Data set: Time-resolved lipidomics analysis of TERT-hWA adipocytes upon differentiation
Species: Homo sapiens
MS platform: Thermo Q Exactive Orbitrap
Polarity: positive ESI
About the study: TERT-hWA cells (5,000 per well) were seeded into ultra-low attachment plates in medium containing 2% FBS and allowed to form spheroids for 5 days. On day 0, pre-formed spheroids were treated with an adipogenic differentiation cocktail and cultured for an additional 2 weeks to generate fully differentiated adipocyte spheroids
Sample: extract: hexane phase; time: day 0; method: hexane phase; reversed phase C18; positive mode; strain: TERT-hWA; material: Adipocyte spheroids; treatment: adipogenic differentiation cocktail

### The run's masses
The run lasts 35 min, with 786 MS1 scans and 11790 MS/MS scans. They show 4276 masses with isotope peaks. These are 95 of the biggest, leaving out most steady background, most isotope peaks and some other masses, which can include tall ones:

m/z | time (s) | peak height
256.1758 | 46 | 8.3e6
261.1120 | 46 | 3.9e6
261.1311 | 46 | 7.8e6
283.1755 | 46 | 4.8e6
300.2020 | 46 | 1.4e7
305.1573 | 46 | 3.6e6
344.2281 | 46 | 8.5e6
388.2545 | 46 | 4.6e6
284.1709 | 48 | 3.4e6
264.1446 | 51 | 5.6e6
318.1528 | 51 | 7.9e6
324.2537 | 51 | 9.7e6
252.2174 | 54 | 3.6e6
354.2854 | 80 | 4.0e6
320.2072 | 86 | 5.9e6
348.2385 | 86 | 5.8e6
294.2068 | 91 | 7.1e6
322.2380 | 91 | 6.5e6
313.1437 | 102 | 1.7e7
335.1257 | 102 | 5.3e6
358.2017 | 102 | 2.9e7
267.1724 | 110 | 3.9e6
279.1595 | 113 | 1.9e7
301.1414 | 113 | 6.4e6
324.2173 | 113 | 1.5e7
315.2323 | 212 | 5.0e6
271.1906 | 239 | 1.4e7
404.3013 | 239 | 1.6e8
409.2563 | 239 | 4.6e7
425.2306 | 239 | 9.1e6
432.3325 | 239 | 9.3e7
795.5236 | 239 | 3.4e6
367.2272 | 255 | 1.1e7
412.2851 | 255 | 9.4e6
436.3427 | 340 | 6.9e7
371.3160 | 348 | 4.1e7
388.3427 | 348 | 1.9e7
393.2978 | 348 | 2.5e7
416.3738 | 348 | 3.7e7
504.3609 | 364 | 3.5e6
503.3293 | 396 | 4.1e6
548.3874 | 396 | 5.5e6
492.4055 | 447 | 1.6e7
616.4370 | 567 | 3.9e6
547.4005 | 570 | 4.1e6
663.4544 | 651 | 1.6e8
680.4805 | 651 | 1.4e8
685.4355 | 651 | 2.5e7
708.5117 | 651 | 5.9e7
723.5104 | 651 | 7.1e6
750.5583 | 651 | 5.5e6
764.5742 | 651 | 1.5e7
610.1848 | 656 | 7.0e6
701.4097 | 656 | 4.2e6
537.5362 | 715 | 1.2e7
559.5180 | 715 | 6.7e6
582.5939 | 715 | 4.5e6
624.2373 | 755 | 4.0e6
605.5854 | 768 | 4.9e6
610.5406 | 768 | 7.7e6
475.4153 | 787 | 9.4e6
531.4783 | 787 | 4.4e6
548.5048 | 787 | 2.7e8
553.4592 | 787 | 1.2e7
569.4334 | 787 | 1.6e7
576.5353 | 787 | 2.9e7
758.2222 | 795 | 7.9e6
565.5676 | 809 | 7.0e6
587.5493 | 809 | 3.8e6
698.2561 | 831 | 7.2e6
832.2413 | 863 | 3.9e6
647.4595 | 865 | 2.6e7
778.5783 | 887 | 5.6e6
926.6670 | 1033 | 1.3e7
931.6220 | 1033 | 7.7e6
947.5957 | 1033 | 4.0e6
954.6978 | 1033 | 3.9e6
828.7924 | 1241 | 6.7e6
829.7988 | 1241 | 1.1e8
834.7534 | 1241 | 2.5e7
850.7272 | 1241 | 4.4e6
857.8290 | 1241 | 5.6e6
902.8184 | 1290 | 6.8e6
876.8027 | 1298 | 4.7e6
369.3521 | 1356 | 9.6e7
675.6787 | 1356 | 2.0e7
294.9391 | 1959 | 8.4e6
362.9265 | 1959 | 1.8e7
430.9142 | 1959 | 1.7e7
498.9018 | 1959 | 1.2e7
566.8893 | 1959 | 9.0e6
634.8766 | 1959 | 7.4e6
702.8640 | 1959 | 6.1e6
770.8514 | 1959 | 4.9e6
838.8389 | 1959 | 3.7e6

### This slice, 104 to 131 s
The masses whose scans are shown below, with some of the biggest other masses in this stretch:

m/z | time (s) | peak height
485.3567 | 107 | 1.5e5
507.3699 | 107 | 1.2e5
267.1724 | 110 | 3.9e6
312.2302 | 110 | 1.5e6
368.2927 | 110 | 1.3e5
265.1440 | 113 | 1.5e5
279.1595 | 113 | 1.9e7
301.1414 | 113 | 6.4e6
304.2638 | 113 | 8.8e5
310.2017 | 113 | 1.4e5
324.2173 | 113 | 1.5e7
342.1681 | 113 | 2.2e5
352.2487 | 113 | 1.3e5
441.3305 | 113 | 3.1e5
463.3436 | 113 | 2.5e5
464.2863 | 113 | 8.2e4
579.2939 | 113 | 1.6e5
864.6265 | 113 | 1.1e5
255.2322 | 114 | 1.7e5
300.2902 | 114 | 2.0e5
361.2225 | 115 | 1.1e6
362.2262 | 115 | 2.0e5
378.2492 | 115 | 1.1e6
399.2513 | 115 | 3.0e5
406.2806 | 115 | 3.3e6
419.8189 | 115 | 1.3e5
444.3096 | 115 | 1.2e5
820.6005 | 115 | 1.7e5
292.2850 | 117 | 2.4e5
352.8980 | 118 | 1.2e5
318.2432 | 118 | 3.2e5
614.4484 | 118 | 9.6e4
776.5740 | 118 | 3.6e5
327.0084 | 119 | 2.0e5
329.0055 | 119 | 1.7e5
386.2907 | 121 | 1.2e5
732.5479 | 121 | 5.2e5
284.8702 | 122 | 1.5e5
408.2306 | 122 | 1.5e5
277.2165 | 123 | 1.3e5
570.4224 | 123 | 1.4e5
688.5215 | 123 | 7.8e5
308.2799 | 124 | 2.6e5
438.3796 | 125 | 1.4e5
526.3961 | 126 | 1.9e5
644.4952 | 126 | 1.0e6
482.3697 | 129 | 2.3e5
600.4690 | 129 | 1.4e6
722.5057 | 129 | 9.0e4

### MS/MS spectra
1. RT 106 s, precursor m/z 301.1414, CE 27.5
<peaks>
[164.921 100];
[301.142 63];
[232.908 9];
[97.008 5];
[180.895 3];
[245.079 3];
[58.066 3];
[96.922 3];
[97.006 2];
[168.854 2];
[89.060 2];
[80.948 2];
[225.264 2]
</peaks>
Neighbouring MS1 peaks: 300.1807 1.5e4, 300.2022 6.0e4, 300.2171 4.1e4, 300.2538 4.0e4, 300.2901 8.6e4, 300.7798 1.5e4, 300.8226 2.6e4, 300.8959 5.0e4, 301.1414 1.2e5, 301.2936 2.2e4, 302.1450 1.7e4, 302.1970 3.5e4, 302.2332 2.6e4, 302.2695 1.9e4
The ion is C16H22NaO4+. This ion alone may not settle the call. Some main peaks are unassigned, so the spectrum may be mixed. The spectrum may be mixed.

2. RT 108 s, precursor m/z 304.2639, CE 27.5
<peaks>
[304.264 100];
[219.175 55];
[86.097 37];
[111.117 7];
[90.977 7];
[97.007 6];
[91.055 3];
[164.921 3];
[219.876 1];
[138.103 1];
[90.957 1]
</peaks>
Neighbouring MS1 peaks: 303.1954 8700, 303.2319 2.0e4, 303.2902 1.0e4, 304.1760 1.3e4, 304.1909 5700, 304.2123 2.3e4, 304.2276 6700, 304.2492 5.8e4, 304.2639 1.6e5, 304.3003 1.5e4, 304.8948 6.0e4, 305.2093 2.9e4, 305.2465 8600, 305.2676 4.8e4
C20H34NO+; most likely C20H33NO as [M+H]+. No structure assigned. Confidence 0.97.
Peak assignments:
- 304.264 = precursor
- 219.175 = C15H23O+ (C5H11N lost)
- 111.117 = C8H15+
- 91.055 = C7H7+
- 86.097 = C5H12N+
Possible structures for C20H33NO [M+H]+ (probability):
- 0.10 CC(C)(C)CC(C)(C)c1ccc(O)c(CN2CCCCC2)c1
- 0.05 2,4-ditert-butyl-6-(piperidin-1-ylmethyl)phenol, CC(C)(C)c1cc(CN2CCCCC2)c(O)c(C(C)(C)C)c1
- 0.04 2,6-ditert-butyl-4-(piperidin-1-ylmethyl)phenol, CC(C)(C)c1cc(CN2CCCCC2)cc(C(C)(C)C)c1O
- 0.81 not listed

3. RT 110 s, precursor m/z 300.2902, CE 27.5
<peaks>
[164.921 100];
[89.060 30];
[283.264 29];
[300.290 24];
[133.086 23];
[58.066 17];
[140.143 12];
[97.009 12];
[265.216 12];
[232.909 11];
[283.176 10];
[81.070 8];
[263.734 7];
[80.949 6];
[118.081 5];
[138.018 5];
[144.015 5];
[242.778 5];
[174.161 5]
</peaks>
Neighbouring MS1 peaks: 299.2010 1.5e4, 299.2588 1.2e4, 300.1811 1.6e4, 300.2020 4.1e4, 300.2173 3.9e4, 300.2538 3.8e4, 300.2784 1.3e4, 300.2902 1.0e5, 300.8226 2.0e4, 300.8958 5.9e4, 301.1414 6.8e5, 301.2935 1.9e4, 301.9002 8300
Best ion formula, uncertain: C18H38NO2+. Some main peaks are unassigned, so the spectrum may be mixed. The spectrum may be mixed.

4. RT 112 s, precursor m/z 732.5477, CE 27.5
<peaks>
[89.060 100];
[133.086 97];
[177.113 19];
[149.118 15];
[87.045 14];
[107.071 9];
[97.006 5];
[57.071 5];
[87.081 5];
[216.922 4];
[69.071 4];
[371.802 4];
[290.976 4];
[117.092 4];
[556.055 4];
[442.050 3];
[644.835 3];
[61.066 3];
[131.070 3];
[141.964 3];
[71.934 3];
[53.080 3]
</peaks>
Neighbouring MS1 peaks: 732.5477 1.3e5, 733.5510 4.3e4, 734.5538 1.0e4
C36H78NO13+; most likely C36H74O13 as [M+NH4]+. No structure assigned. Confidence 0.78. Class: Organooxygen compounds.
Peak assignments:
- 177.113 = C8H17O4+
- 149.118 = C7H17O3+
- 133.086 = C6H13O3+
- 107.071 = C4H11O3+
- 89.060 = C4H9O2+
- 87.081 = C5H11O+
- 87.045 = C4H7O2+
- 69.071 = C5H9+
- 57.071 = C4H9+
Possible structures for C36H74O13 [M+NH4]+ (probability):
- 0.50 CCCCCCCCCCCCOCCOCCOCCOCCOCCOCCOCCOCCOCCOCCOCCOCCO
- 0.50 not listed

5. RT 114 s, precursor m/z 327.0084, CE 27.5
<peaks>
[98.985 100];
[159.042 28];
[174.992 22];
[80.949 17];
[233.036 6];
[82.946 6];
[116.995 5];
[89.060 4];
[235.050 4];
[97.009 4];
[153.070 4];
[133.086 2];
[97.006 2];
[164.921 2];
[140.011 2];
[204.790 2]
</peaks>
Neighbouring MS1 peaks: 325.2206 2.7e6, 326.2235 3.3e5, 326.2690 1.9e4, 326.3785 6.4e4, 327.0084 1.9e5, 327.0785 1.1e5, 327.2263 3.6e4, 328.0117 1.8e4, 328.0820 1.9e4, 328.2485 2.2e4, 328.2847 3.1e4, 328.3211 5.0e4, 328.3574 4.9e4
Best ion formula, uncertain: C9H19Cl3O4P+. The spectrum may be mixed.

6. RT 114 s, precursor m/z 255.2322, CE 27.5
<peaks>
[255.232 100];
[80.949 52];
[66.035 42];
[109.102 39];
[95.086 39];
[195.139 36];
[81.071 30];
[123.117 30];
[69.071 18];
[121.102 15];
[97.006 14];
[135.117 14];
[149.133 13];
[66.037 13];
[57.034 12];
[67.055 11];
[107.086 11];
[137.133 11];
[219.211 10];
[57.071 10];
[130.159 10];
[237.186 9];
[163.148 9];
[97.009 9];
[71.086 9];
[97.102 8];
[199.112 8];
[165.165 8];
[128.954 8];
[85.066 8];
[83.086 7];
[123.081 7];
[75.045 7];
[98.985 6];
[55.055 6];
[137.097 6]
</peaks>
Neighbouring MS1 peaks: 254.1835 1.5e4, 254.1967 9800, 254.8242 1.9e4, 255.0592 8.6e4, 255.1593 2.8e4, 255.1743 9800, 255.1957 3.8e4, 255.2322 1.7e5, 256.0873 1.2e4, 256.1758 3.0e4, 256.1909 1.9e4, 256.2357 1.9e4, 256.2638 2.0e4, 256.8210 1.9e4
The ion is C16H31O2+. Confidence 0.98. The spectrum may be mixed.
Peak assignments:
- 255.232 = precursor
- 219.211 = C16H27+ (2 H2O lost)
- 165.165 = C12H21+ (C4H10O2 lost)
- 137.133 = C10H17+
- 137.097 = C9H13O+
- 135.117 = C10H15+
- 123.117 = C9H15+
- 123.081 = C8H11O+
- 121.102 = C9H13+
- 109.102 = C8H13+
- 107.086 = C8H11+
- 97.102 = C7H13+
- 95.086 = C7H11+
- 85.066 = C5H9O+
- 83.086 = C6H11+
- 81.071 = C6H9+
- 75.045 = C3H7O2+
- 71.086 = C5H11+
- 69.071 = C5H9+
- 67.055 = C5H7+
- 57.071 = C4H9+
- 57.034 = C3H5O+
- 55.055 = C4H7+

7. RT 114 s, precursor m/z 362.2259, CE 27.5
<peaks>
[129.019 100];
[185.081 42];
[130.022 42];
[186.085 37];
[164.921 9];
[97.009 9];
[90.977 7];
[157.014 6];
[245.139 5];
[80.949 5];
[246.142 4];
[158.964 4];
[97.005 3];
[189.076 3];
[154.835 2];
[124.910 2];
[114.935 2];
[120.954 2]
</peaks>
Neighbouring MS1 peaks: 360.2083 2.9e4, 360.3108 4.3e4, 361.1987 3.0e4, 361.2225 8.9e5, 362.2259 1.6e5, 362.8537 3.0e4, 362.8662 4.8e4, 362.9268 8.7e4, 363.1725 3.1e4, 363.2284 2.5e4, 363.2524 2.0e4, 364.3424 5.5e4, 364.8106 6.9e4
[M+H]+ of C18H32O7, probably Tributyl citrate, CCCCOC(=O)CC(O)(CC(=O)OCCCC)C(=O)OCCCC. Confidence 0.77. Class: Carboxylic acids and derivatives. The selected precursor is its M+1 isotope peak.

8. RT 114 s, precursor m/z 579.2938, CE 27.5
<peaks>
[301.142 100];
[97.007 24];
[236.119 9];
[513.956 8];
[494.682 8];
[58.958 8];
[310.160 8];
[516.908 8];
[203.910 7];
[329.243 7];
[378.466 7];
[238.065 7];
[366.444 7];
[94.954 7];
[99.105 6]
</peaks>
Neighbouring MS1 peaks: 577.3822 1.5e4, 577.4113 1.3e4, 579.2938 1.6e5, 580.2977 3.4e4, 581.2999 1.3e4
Appears at about the same time as scan 1, and the two masses fit one molecule, C16H22O4, as [M+Na]+ there and [2M+Na]+ here. The ion is then C32H44NaO8+.
Peak assignments:
- 301.142 = C16H22NaO4+

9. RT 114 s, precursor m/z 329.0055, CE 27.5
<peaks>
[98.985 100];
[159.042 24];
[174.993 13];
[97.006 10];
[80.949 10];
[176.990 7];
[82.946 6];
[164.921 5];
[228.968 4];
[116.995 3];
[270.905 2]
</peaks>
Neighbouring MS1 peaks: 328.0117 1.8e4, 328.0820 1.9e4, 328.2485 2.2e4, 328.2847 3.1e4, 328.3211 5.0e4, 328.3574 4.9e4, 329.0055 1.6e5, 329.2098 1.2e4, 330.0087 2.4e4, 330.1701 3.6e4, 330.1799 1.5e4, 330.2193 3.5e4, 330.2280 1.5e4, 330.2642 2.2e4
The ion is C9H19Cl3O4P+. The selected precursor is its M+2 isotope peak.

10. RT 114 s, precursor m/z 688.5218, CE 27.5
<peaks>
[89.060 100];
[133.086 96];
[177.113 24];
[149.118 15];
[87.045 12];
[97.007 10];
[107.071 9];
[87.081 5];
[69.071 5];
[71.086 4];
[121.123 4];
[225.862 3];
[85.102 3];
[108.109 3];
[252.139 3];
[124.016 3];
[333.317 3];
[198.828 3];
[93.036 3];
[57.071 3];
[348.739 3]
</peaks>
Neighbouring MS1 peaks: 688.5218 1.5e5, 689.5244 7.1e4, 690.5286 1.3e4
C34H74NO12+; most likely C34H70O12 as [M+NH4]+. No structure assigned. Confidence 0.84. Class: Organooxygen compounds.
Peak assignments:
- 177.113 = C8H17O4+
- 149.118 = C7H17O3+
- 133.086 = C6H13O3+
- 107.071 = C4H11O3+
- 89.060 = C4H9O2+
- 87.081 = C5H11O+
- 87.045 = C4H7O2+
- 71.086 = C5H11+
- 69.071 = C5H9+
Possible structures for C34H70O12 [M+NH4]+ (probability):
- 0.36 CCCCCCCCCCCCOCCOCCOCCOCCOCCOCCOCCOCCOCCOCCOCCO
- 0.04 CCCCCCCCCCC(C)OCCOCCOCCOCCOCCOCCOCCOCCOCCOCCOCCO (in silico)
- 0.60 not listed

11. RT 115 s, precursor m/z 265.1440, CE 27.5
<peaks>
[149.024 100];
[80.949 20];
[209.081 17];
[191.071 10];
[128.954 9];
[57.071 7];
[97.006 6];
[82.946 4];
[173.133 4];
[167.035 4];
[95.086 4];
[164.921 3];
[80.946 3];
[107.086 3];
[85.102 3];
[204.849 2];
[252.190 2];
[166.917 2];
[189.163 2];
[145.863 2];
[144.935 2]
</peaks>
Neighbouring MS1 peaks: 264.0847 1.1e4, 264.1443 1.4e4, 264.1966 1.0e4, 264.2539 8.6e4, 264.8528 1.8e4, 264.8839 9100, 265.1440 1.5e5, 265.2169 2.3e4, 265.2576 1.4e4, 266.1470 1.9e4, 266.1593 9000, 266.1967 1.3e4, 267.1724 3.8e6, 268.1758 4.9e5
C15H21O4+; most likely C15H20O4 as [M+H]+. No structure assigned. Confidence 0.96. Class: Benzene and substituted derivatives.
Peak assignments:
- 209.081 = C11H13O4+ (C4H8 lost)
- 191.071 = C11H11O3+ (C4H10O lost)
- 173.133 = C13H17+ (C2H4O4 lost)
- 149.024 = C8H5O3+
- 57.071 = C4H9+

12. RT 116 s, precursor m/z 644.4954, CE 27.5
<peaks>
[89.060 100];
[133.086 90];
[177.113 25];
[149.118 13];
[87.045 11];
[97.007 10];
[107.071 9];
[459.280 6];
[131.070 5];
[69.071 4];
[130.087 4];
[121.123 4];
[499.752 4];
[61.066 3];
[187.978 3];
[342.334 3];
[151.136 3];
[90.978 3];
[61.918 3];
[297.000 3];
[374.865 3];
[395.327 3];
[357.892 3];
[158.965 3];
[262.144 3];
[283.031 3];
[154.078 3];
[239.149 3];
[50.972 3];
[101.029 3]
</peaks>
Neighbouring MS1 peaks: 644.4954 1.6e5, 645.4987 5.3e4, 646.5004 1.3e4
C32H70NO11+; most likely C32H66O11 as [M+NH4]+. No structure assigned. Confidence 0.86. Class: Organooxygen compounds.
Peak assignments:
- 459.280 = C20H43O11+
- 177.113 = C8H17O4+
- 149.118 = C7H17O3+
- 133.086 = C6H13O3+
- 131.070 = C6H11O3+
- 107.071 = C4H11O3+
- 89.060 = C4H9O2+
- 87.045 = C4H7O2+
- 69.071 = C5H9+
Possible structures for C32H66O11 [M+NH4]+ (probability):
- 0.37 CCCCCCCCCCCCOCCOCCOCCOCCOCCOCCOCCOCCOCCOCCO
- 0.06 CC(C)CC(C)CC(CC(C)C)OCCOCCOCCOCCOCCOCCOCCOCCOCCOCCO
- 0.04 CCCCCCCCCCC(C)OCCOCCOCCOCCOCCOCCOCCOCCOCCOCCO (in silico)
- 0.53 not listed

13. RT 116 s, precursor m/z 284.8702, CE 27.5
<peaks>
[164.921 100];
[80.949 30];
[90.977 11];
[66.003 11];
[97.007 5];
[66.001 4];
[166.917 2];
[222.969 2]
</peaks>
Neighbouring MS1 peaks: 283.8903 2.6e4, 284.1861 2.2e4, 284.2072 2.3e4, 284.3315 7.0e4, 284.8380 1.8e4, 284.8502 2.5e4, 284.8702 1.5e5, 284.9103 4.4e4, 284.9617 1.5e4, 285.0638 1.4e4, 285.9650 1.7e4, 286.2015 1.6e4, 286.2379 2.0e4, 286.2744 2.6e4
Likely inorganic or metal-containing ion. Confidence 0.80. The spectrum may be mixed.

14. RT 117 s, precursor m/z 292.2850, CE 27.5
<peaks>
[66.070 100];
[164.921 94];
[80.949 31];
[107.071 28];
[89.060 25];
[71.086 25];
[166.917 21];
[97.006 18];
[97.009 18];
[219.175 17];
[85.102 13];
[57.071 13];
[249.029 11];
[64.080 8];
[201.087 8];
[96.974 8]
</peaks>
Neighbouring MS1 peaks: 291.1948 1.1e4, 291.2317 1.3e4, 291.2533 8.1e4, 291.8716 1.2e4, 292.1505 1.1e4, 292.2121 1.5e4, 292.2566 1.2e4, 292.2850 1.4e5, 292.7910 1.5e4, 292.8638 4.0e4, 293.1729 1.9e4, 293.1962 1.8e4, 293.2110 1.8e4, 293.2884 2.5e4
Best ion formula, uncertain: C16H38NO3+. Some main peaks are unassigned, so the spectrum may be mixed.

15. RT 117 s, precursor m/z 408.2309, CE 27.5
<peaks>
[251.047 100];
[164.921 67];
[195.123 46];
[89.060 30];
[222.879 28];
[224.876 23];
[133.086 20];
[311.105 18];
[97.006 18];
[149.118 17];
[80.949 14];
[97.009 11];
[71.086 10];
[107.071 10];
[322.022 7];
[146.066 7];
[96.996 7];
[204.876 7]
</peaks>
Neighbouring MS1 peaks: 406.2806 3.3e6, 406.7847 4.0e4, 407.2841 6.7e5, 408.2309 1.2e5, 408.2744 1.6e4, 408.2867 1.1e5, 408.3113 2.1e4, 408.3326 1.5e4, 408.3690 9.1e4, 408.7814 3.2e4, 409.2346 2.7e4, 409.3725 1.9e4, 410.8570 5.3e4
Small ions: 149.118 C7H17O3+, 133.086 C6H13O3+, 107.071 C4H11O3+, 89.060 C4H9O2+. The spectrum may be mixed.

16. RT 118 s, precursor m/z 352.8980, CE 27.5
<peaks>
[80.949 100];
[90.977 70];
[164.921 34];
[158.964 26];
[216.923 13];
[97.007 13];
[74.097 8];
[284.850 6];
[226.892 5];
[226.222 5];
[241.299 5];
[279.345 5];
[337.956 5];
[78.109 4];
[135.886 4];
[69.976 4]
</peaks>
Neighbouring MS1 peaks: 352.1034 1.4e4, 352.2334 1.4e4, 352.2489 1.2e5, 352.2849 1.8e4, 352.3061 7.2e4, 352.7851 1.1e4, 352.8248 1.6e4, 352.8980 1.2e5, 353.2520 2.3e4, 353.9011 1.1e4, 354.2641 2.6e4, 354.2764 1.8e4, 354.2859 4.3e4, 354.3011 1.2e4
Likely inorganic or metal-containing ion. Confidence 0.80.

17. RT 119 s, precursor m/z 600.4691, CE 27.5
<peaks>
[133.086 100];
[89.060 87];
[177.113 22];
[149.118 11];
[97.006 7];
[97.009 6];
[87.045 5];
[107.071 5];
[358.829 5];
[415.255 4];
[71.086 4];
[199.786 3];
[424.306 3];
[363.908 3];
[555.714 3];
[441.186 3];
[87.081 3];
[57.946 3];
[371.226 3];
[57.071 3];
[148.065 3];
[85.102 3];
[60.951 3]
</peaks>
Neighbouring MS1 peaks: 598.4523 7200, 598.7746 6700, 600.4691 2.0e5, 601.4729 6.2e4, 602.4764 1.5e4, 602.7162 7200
Likely Polidocanol, CCCCCCCCCCCCOCCOCCOCCOCCOCCOCCOCCOCCOCCO or a close isomer (C30H62O10, [M+NH4]+). Confidence 0.84. Class: Organooxygen compounds.
Peak assignments:
- 415.255 = C18H39O10+
- 177.113 = C8H17O4+
- 149.118 = C7H17O3+
- 133.086 = C6H13O3+
- 107.071 = C4H11O3+
- 89.060 = C4H9O2+
- 87.045 = C4H7O2+
- 71.086 = C5H11+

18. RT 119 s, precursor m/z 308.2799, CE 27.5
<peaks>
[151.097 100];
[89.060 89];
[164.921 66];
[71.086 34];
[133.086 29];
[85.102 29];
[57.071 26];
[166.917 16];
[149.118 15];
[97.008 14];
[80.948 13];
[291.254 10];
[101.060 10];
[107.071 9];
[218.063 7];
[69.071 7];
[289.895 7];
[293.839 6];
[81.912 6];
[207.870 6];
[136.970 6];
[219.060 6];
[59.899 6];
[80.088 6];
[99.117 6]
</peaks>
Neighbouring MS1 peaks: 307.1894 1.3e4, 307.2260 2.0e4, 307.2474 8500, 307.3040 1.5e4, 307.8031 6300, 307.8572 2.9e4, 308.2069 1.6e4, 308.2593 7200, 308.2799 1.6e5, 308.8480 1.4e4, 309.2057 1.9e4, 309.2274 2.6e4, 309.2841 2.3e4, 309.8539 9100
C16H38NO4+; most likely C16H34O4 as [M+NH4]+. No structure assigned. Confidence 0.85. Class: Organooxygen compounds.
Peak assignments:
- 291.254 = C16H35O4+ (NH3 lost)
- 151.097 = C6H15O4+
- 149.118 = C7H17O3+
- 107.071 = C4H11O3+
- 101.060 = C5H9O2+
- 99.117 = C7H15+
- 85.102 = C6H13+
- 71.086 = C5H11+
- 69.071 = C5H9+
- 57.071 = C4H9+
Possible structures for C16H34O4 [M+NH4]+ (probability):
- 0.22 2-[2-(2-decoxyethoxy)ethoxy]ethanol, CCCCCCCCCCOCCOCCOCCO
- 0.16 2-[2-(2-decan-2-yloxyethoxy)ethoxy]ethanol, CCCCCCCCC(C)OCCOCCOCCO
- 0.03 2-[2-[2-(3-methylnonoxy)ethoxy]ethoxy]ethanol, CCCCCCC(C)CCOCCOCCOCCO
- 0.03 2-[2-(2-decan-3-yloxyethoxy)ethoxy]ethanol, CCCCCCCC(CC)OCCOCCOCCO
- 0.56 not listed

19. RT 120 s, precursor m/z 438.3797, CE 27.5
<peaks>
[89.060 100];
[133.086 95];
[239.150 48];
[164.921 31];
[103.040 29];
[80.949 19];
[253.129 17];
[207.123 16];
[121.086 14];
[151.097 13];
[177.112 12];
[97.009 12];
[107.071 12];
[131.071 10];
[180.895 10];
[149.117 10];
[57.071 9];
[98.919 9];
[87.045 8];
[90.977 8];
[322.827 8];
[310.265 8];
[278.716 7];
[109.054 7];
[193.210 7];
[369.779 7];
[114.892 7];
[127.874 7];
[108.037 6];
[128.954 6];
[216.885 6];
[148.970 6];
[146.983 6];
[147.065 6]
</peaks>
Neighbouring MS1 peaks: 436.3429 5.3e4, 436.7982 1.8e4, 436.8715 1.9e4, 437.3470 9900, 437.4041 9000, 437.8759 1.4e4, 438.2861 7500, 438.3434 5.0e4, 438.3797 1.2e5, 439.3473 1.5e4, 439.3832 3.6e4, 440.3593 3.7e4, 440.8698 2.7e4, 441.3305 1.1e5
C23H52NO6+; most likely C23H48O6 as [M+NH4]+. No structure assigned. Confidence 0.89. Class: Organooxygen compounds.
Peak assignments:
- 239.150 = C10H23O6+
- 207.123 = C9H19O5+
- 151.097 = C6H15O4+
- 149.117 = C7H17O3+
- 147.065 = C6H11O4+
- 131.071 = C6H11O3+
- 121.086 = C5H13O3+
- 107.071 = C4H11O3+
- 103.040 = C4H7O3+
- 87.045 = C4H7O2+
- 57.071 = C4H9+
Possible structures for C23H48O6 [M+NH4]+ (probability):
- 0.30 2-[2-[2-[2-(2-tridecoxyethoxy)ethoxy]ethoxy]ethoxy]ethanol, CCCCCCCCCCCCCOCCOCCOCCOCCOCCO
- 0.05 CCCCCCCCCCCC(C)OCCOCCOCCOCCOCCO (in silico)
- 0.65 not listed

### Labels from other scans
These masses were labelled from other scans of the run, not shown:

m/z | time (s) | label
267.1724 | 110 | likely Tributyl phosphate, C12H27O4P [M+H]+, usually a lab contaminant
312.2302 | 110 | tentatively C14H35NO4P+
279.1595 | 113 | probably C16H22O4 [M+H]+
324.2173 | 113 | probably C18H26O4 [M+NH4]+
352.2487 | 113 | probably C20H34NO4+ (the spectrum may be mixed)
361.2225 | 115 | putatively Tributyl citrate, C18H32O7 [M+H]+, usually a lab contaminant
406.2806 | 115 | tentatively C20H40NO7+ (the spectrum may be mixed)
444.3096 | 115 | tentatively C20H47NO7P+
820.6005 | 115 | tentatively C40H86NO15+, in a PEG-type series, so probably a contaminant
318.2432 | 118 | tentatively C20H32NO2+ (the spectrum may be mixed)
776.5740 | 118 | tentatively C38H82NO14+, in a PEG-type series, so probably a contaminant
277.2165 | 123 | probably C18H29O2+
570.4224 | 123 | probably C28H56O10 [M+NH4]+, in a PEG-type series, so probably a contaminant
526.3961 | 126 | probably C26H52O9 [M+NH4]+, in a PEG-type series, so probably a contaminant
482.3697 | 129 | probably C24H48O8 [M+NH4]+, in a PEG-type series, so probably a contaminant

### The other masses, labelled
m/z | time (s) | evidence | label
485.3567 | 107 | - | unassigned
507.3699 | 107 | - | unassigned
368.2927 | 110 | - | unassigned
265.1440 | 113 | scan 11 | probably C15H20O4 [M+H]+
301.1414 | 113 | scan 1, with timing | probably [M+Na]+ of the molecule that gives 279.1595 (C16H22O4)
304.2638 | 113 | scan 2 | probably C20H33NO [M+H]+
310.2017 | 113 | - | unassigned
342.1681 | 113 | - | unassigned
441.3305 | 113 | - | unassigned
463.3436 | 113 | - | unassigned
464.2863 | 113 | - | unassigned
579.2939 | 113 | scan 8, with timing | probably [2M+Na]+ of the molecule that gives 279.1595 (C16H22O4)
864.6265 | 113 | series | probably an ethoxylated polymer, one of a series with steps of C2H4O
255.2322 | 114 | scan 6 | C16H31O2+ (the spectrum may be mixed)
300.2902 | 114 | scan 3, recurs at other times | tentatively C18H38NO2+ (the spectrum may be mixed) (perhaps background, or a peak's tail)
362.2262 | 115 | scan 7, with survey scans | probably an isotope peak of 361.2225
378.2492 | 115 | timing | probably [M+NH4]+ of the molecule that gives 361.2225 (putatively Tributyl citrate), usually a lab contaminant
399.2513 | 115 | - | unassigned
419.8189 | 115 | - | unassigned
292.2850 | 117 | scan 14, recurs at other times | tentatively C16H38NO3+ (the spectrum may be mixed) (perhaps background, or a peak's tail)
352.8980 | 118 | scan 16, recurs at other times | probably an inorganic or metal-containing ion (perhaps background, or a peak's tail)
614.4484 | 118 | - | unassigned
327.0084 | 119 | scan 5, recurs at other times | tentatively C9H19Cl3O4P+ (the spectrum may be mixed) (perhaps background, or a peak's tail)
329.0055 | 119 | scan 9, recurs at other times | perhaps an isotope peak of C9H19Cl3O4P+ (perhaps background, or a peak's tail)
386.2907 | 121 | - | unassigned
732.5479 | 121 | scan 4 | probably C36H74O13 [M+NH4]+, in a PEG-type series, so probably a contaminant
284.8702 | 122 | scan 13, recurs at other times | probably an inorganic or metal-containing ion (perhaps background, or a peak's tail)
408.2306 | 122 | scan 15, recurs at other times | unassigned (perhaps background, or a peak's tail)
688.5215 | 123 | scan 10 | probably C34H70O12 [M+NH4]+, in a PEG-type series, so probably a contaminant
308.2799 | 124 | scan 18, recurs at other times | probably C16H34O4 [M+NH4]+ (perhaps background, or a peak's tail)
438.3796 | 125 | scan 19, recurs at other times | probably C23H48O6 [M+NH4]+ (perhaps background, or a peak's tail)
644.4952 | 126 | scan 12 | probably C32H66O11 [M+NH4]+, in a PEG-type series, so probably a contaminant
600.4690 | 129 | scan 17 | likely Polidocanol or an isomer, C30H62O10 [M+NH4]+, usually a lab contaminant
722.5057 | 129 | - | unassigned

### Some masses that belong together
- At 113 s, 3 masses probably come from one molecule, C16H22O4: 279.1595 [M+H]+, 301.1414 [M+Na]+ and 579.2939 [2M+Na]+.
- At 115 s, 2 masses probably come from one molecule, putatively Tributyl citrate (C18H32O7), usually a lab contaminant: 361.2225 [M+H]+ and 378.2492 [M+NH4]+.